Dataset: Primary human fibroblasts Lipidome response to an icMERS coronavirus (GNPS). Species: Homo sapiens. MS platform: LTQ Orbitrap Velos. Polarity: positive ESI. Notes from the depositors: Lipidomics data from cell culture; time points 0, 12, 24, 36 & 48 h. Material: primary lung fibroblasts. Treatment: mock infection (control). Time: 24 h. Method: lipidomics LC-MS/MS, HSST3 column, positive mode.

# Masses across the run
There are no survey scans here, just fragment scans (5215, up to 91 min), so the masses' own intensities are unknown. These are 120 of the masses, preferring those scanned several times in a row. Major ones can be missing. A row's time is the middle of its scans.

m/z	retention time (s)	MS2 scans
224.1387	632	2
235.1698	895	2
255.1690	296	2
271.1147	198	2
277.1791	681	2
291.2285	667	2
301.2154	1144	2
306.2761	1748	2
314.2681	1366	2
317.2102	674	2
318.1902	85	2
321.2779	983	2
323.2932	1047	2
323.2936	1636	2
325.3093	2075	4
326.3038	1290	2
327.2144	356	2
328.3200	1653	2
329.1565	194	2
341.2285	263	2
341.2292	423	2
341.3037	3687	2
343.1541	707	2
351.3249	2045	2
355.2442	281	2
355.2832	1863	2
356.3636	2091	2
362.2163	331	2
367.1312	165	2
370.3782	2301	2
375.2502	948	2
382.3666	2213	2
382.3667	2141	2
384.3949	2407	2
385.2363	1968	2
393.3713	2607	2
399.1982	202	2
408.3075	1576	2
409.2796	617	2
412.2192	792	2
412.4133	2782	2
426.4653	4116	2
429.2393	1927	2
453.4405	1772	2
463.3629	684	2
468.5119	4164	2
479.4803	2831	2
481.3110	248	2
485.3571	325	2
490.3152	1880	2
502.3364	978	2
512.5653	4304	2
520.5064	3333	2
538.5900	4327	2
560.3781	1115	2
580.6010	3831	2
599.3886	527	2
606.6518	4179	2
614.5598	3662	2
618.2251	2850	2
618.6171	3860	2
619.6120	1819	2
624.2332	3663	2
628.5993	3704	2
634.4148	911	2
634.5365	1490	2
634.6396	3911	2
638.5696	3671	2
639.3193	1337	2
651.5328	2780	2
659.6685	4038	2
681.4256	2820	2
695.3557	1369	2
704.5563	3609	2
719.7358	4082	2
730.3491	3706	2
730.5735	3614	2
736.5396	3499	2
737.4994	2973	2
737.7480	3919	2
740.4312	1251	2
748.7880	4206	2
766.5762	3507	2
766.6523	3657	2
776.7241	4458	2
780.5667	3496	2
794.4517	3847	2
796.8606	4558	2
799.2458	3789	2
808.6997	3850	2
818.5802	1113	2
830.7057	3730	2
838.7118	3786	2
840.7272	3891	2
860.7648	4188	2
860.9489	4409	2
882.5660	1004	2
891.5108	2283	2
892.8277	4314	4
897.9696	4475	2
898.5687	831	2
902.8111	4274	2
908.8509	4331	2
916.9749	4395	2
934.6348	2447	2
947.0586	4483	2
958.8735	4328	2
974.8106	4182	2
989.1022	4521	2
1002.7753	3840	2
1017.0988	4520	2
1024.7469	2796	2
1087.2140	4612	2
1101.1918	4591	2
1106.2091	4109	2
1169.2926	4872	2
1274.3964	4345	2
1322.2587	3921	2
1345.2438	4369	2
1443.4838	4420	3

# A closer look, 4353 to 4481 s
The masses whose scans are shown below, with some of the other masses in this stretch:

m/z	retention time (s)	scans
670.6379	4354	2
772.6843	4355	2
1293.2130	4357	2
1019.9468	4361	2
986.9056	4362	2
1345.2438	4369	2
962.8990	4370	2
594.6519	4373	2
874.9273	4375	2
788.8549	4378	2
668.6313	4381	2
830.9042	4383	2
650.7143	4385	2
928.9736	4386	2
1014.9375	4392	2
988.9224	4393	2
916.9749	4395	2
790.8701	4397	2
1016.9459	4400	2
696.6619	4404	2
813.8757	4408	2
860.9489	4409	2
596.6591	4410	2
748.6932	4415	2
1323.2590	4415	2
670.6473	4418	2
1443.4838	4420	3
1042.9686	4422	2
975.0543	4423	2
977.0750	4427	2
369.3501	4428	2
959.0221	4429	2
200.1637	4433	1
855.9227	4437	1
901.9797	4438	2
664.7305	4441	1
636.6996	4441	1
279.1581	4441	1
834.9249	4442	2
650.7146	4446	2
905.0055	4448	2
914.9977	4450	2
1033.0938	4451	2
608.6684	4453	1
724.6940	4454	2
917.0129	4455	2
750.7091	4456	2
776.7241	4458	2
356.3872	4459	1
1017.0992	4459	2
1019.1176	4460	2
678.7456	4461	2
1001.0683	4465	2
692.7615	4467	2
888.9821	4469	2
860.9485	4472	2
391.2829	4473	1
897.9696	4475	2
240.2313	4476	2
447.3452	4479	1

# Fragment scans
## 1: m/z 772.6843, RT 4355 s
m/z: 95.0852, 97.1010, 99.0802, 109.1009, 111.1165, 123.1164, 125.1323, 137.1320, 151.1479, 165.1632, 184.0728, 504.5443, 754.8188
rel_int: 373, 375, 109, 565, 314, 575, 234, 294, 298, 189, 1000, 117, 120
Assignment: By mass alone: 165.1632 C12H21+, 151.1479 C11H19+, 137.1320 C10H17+, 125.1323 C9H17+, 123.1164 C9H15+, 111.1165 C8H15+, 109.1009 C8H13+, 99.0802 C6H11O+, 97.1010 C7H13+, 95.0852 C7H11+. No confident formula. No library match.

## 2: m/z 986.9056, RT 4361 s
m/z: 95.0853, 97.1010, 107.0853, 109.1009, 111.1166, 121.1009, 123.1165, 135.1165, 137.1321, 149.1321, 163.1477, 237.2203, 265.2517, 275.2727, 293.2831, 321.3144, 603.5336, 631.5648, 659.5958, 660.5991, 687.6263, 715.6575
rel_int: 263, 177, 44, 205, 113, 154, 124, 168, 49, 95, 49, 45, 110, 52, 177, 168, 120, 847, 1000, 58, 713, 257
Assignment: triacylglycerol; TG 60:3; C63H116O6; [M+NH4]+. Sum composition; the individual chains are not resolved.
Fragment ions:
  m/z 715.6575 C47H87O4+
  m/z 687.6263 C45H83O4+
  m/z 659.5958 C43H79O4+
  m/z 631.5648 C41H75O4+
  m/z 603.5336 C39H71O4+
  m/z 321.3144 C22H41O+
  m/z 293.2831 C20H37O+
  m/z 275.2727 C20H35+
  m/z 265.2517 C18H33O+
  m/z 237.2203 C16H29O+
  m/z 163.1477 C12H19+
  m/z 149.1321 C11H17+
  m/z 137.1321 C10H17+
  m/z 135.1165 C10H15+
  m/z 123.1165 C9H15+
  m/z 121.1009 C9H13+
  m/z 111.1166 C8H15+
  m/z 109.1009 C8H13+
  m/z 107.0853 C8H11+
  m/z 97.1010 C7H13+
  m/z 95.0853 C7H11+

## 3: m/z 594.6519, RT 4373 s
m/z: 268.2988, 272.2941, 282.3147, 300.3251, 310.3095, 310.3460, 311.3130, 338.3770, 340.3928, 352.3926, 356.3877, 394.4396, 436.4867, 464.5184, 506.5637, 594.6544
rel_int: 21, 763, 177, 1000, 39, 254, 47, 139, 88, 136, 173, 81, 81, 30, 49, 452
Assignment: The ion is C40H84NO+. Likely class: Organonitrogen compounds.
Fragment ions:
  m/z 594.6544 C40H84NO+ precursor
  m/z 506.5637 C35H72N+ loss of C5H12O
  m/z 436.4867 C30H62N+
  m/z 394.4396 C27H56N+
  m/z 356.3877 C23H50NO+
  m/z 352.3926 C24H50N+
  m/z 340.3928 C23H50N+
  m/z 338.3770 C23H48N+
  m/z 310.3460 C21H44N+
  m/z 300.3251 C19H42NO+
  m/z 282.3147 C19H40N+
  m/z 272.2941 C17H38NO+

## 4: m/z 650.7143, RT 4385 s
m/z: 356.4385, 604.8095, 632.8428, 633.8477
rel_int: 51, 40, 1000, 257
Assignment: Likely inorganic or metal-containing ion.

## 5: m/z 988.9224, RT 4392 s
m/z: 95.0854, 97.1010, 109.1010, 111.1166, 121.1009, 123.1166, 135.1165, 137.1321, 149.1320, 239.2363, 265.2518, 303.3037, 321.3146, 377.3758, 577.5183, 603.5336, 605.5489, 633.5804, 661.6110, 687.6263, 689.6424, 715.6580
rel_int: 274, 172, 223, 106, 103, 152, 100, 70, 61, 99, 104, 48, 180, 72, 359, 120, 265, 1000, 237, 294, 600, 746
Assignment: Lipid: TG 60:2 (C63H118O6, [M+NH4]+).
Fragment ions:
  m/z 715.6580 C47H87O4+
  m/z 689.6424 C45H85O4+
  m/z 687.6263 C45H83O4+
  m/z 661.6110 C43H81O4+
  m/z 633.5804 C41H77O4+
  m/z 605.5489 C39H73O4+
  m/z 603.5336 C39H71O4+
  m/z 577.5183 C37H69O4+
  m/z 377.3758 C26H49O+
  m/z 321.3146 C22H41O+
  m/z 303.3037 C22H39+
  m/z 265.2518 C18H33O+
  m/z 239.2363 C16H31O+
  m/z 149.1320 C11H17+
  m/z 137.1321 C10H17+
  m/z 135.1165 C10H15+
  m/z 123.1166 C9H15+
  m/z 121.1009 C9H13+
  m/z 111.1166 C8H15+
  m/z 109.1010 C8H13+
  m/z 97.1010 C7H13+
  m/z 95.0854 C7H11+

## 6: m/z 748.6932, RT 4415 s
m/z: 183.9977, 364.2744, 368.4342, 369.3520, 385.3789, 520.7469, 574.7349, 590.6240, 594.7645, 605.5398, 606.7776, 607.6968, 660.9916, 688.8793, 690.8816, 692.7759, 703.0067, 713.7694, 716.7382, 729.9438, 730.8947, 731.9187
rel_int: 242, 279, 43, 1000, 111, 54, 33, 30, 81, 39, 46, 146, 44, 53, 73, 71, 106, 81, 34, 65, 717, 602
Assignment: CE 24:3, C51H86O2, [M+NH4]+; cholesteryl ester by its class-specific fragments. Double-bond position and branching are not determined.
Fragment ions:
  m/z 369.3520 C27H45+
  m/z 364.2744 C26H36O+•

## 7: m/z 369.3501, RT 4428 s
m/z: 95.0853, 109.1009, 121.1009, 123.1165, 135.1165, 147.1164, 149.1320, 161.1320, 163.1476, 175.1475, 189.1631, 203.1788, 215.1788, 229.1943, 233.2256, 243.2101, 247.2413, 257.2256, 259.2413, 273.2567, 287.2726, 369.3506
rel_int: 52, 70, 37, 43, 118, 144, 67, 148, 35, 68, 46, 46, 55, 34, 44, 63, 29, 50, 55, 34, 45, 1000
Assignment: The ion is C27H45+.
Fragment ions:
  m/z 369.3506 C27H45+ precursor
  m/z 287.2726 C21H35+ loss of C6H10
  m/z 273.2567 C20H33+ loss of C7H12
  m/z 259.2413 C19H31+
  m/z 257.2256 C19H29+
  m/z 247.2413 C18H31+
  m/z 243.2101 C18H27+
  m/z 233.2256 C17H29+
  m/z 229.1943 C17H25+
  m/z 215.1788 C16H23+
  m/z 203.1788 C15H23+
  m/z 189.1631 C14H21+
  m/z 175.1475 C13H19+
  m/z 163.1476 C12H19+
  m/z 161.1320 C12H17+
  m/z 149.1320 C11H17+
  m/z 147.1164 C11H15+
  m/z 135.1165 C10H15+
  m/z 123.1165 C9H15+
  m/z 121.1009 C9H13+
  m/z 109.1009 C8H13+
  m/z 95.0853 C7H11+

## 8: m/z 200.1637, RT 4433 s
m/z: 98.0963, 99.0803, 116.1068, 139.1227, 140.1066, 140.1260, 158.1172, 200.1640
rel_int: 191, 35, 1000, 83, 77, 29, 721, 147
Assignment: C11H22NO2+; most likely C11H21NO2 as [M+H]+. No structure assigned.
Fragment ions:
  m/z 200.1640 C11H22NO2+ precursor
  m/z 158.1172 C8H16NO2+ loss of C3H6
  m/z 140.1066 C8H14NO+ loss of C3H8O
  m/z 116.1068 C6H14NO+ loss of C5H8O
  m/z 98.0963 C6H12N+

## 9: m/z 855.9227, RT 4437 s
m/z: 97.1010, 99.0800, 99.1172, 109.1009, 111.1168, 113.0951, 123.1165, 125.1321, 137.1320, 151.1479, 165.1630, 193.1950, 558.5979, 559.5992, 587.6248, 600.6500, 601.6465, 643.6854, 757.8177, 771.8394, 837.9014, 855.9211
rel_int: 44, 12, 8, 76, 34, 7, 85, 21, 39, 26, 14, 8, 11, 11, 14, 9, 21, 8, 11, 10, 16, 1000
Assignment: By mass alone: 165.1630 C12H21+, 151.1479 C11H19+, 137.1320 C10H17+, 125.1321 C9H17+, 123.1165 C9H15+, 111.1168 C8H15+, 109.1009 C8H13+, 99.1172 C7H15+, 97.1010 C7H13+. No confident formula. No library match.

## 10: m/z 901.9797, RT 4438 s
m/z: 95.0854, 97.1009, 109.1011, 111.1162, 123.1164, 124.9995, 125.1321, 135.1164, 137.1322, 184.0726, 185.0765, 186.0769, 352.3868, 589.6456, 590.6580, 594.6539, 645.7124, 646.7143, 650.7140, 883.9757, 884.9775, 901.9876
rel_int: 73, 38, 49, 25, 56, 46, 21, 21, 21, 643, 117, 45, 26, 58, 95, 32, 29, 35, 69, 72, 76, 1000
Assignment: By mass alone: 123.1164 C9H15+, 109.1011 C8H13+, 97.1009 C7H13+, 95.0854 C7H11+. No confident formula. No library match.

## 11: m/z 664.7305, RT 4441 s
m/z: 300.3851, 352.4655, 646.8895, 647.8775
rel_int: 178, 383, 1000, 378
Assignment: Likely inorganic or metal-containing ion. A better scan would help confirm this.

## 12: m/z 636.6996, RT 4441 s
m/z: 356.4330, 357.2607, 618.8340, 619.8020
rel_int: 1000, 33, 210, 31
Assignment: Likely inorganic or metal-containing ion. A better scan would help confirm this.

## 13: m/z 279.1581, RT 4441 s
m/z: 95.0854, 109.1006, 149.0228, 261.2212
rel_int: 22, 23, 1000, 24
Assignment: Tentatively Dibutyl phthalate, CCCCOC(=O)c1ccccc1C(=O)OCCCC or a related isomer (C16H22O4, [M+H]+). Likely class: Benzene and substituted derivatives.
Fragment ions:
  m/z 149.0228 C8H5O3+

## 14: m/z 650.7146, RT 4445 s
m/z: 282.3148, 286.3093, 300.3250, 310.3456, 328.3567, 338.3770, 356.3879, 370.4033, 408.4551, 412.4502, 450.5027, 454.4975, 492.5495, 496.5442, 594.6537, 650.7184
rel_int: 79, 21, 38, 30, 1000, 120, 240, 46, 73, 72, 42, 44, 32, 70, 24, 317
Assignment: Tentative composition C44H92NO+.
Fragment ions:
  m/z 650.7184 C44H92NO+ precursor
  m/z 496.5442 C33H70NO+
  m/z 454.4975 C30H64NO+
  m/z 450.5027 C31H64N+
  m/z 412.4502 C27H58NO+
  m/z 408.4551 C28H58N+
  m/z 370.4033 C24H52NO+
  m/z 356.3879 C23H50NO+
  m/z 338.3770 C23H48N+
  m/z 328.3567 C21H46NO+
  m/z 282.3148 C19H40N+

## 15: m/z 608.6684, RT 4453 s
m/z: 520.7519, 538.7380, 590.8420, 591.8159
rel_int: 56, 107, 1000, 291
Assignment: Tentative composition C41H86NO+. A better scan would help confirm this.

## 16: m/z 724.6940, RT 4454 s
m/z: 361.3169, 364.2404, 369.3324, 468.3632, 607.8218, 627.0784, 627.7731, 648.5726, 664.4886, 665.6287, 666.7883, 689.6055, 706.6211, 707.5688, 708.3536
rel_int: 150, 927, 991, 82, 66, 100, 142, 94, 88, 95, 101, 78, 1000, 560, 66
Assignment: Tentative composition C49H90NO2+. A better scan would help confirm this.

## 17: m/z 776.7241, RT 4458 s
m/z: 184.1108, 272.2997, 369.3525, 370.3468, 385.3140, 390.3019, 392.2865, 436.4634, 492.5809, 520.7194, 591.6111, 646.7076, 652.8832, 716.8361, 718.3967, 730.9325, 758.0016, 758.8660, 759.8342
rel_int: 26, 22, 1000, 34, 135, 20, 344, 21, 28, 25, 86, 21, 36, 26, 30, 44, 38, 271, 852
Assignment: Tentatively the lipid CE 26:3 (C53H90O2, [M+NH4]+).

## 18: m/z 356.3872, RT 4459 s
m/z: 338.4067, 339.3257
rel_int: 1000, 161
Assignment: Tentative composition C23H50NO+. A better scan would help confirm this. Much of the strong signal is not assigned to this ion.

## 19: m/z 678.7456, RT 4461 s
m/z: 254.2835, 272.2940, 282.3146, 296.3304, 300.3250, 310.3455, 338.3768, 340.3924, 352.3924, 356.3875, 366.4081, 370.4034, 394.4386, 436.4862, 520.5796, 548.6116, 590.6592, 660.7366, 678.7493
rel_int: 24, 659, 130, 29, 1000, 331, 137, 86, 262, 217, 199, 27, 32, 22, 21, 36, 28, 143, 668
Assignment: Precursor loses H2O to 660.7366. Candidate ion formulas, none certain: C46H96NO+, score 0.66. If C46H96NO+: fragment formulas: 660.7366 C46H94N+, 366.4081 C25H52N+, 356.3875 C23H50NO+, 352.3924 C24H50N+, 340.3924 C23H50N+, 338.3768 C23H48N+, 310.3455 C21H44N+, 300.3250 C19H42NO+, 282.3146 C19H40N+, 272.2940 C17H38NO+. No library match.

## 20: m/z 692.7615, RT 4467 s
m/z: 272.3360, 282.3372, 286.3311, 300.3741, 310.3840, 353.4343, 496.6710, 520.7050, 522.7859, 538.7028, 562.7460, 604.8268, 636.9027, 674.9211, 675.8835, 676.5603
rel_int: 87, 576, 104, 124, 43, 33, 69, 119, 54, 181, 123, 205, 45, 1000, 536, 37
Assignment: Likely inorganic or metal-containing ion.

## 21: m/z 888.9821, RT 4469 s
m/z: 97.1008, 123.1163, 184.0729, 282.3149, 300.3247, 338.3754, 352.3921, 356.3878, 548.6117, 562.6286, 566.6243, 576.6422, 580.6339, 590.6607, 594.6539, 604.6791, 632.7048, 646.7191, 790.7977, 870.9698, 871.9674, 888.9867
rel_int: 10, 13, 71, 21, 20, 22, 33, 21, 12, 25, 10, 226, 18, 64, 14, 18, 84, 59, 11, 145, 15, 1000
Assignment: Precursor loses H2O to 870.9698. By mass alone: 123.1163 C9H15+. No confident formula. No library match.

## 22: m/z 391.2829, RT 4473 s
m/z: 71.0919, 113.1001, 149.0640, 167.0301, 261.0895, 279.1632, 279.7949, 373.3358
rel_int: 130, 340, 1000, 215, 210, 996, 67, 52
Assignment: Tentative composition C24H39O4+. Much of the strong signal is not assigned to this ion.

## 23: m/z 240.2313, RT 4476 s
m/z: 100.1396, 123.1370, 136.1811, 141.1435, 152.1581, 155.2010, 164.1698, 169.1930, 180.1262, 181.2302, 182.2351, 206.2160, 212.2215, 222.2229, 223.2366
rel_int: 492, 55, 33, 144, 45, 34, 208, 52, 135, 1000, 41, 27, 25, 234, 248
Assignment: Tentative composition C15H30NO+. Much of the strong signal is not assigned to this ion.

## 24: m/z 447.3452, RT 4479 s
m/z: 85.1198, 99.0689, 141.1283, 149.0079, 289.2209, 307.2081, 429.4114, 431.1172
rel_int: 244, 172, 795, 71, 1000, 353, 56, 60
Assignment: Tentative composition C28H47O4+. Much of the strong signal is not assigned to this ion.

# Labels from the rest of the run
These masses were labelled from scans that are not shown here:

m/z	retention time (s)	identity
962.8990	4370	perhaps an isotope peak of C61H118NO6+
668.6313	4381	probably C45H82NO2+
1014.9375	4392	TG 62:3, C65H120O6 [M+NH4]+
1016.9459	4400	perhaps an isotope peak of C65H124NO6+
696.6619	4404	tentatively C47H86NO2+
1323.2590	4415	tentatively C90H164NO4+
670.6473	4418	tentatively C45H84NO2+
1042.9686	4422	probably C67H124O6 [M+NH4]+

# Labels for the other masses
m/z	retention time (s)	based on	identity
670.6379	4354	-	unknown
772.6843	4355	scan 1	unknown
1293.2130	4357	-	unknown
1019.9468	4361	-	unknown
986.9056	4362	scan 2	TG 60:3, C63H116O6 [M+NH4]+
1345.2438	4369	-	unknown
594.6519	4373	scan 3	C40H84NO+
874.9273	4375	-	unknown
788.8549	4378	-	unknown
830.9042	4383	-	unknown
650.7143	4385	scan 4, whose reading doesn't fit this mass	unknown
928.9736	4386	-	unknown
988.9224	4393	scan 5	TG 60:2, C63H118O6 [M+NH4]+
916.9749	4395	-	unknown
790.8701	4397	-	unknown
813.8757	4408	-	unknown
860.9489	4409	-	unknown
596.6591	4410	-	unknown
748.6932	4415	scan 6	CE 24:3, C51H86O2 [M+NH4]+
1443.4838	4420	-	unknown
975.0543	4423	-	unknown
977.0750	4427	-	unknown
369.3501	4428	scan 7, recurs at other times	C27H45+ (perhaps background, or a peak's tail)
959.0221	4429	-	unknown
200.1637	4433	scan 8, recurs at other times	probably C11H21NO2 [M+H]+ (perhaps background, or a peak's tail)
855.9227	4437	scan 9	unknown
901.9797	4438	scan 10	unknown
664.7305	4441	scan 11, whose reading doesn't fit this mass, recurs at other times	unknown (perhaps background, or a peak's tail)
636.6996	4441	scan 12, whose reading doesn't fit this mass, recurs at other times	unknown (perhaps background, or a peak's tail)
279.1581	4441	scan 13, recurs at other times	tentatively Dibutyl phthalate or an isomer, C16H22O4 [M+H]+, usually a lab contaminant (perhaps background, or a peak's tail)
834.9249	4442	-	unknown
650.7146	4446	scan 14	tentatively C44H92NO+
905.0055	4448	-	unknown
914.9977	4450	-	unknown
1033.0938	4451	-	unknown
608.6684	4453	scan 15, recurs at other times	tentatively C41H86NO+ (perhaps background, or a peak's tail)
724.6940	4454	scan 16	tentatively C49H90NO2+
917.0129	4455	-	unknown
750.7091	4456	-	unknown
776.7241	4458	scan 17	tentatively CE 26:3, C53H90O2 [M+NH4]+
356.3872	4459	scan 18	tentatively C23H50NO+ (the spectrum may be mixed)
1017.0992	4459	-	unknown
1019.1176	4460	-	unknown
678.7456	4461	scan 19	unknown
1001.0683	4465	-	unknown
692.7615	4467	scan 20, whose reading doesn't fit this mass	unknown
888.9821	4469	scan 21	unknown
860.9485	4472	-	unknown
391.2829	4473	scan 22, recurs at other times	tentatively C24H39O4+ (the spectrum may be mixed) (perhaps background, or a peak's tail)
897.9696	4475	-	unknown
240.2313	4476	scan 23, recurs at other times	tentatively C15H30NO+ (the spectrum may be mixed) (perhaps background, or a peak's tail)
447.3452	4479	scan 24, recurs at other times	tentatively C28H47O4+ (the spectrum may be mixed) (perhaps background, or a peak's tail)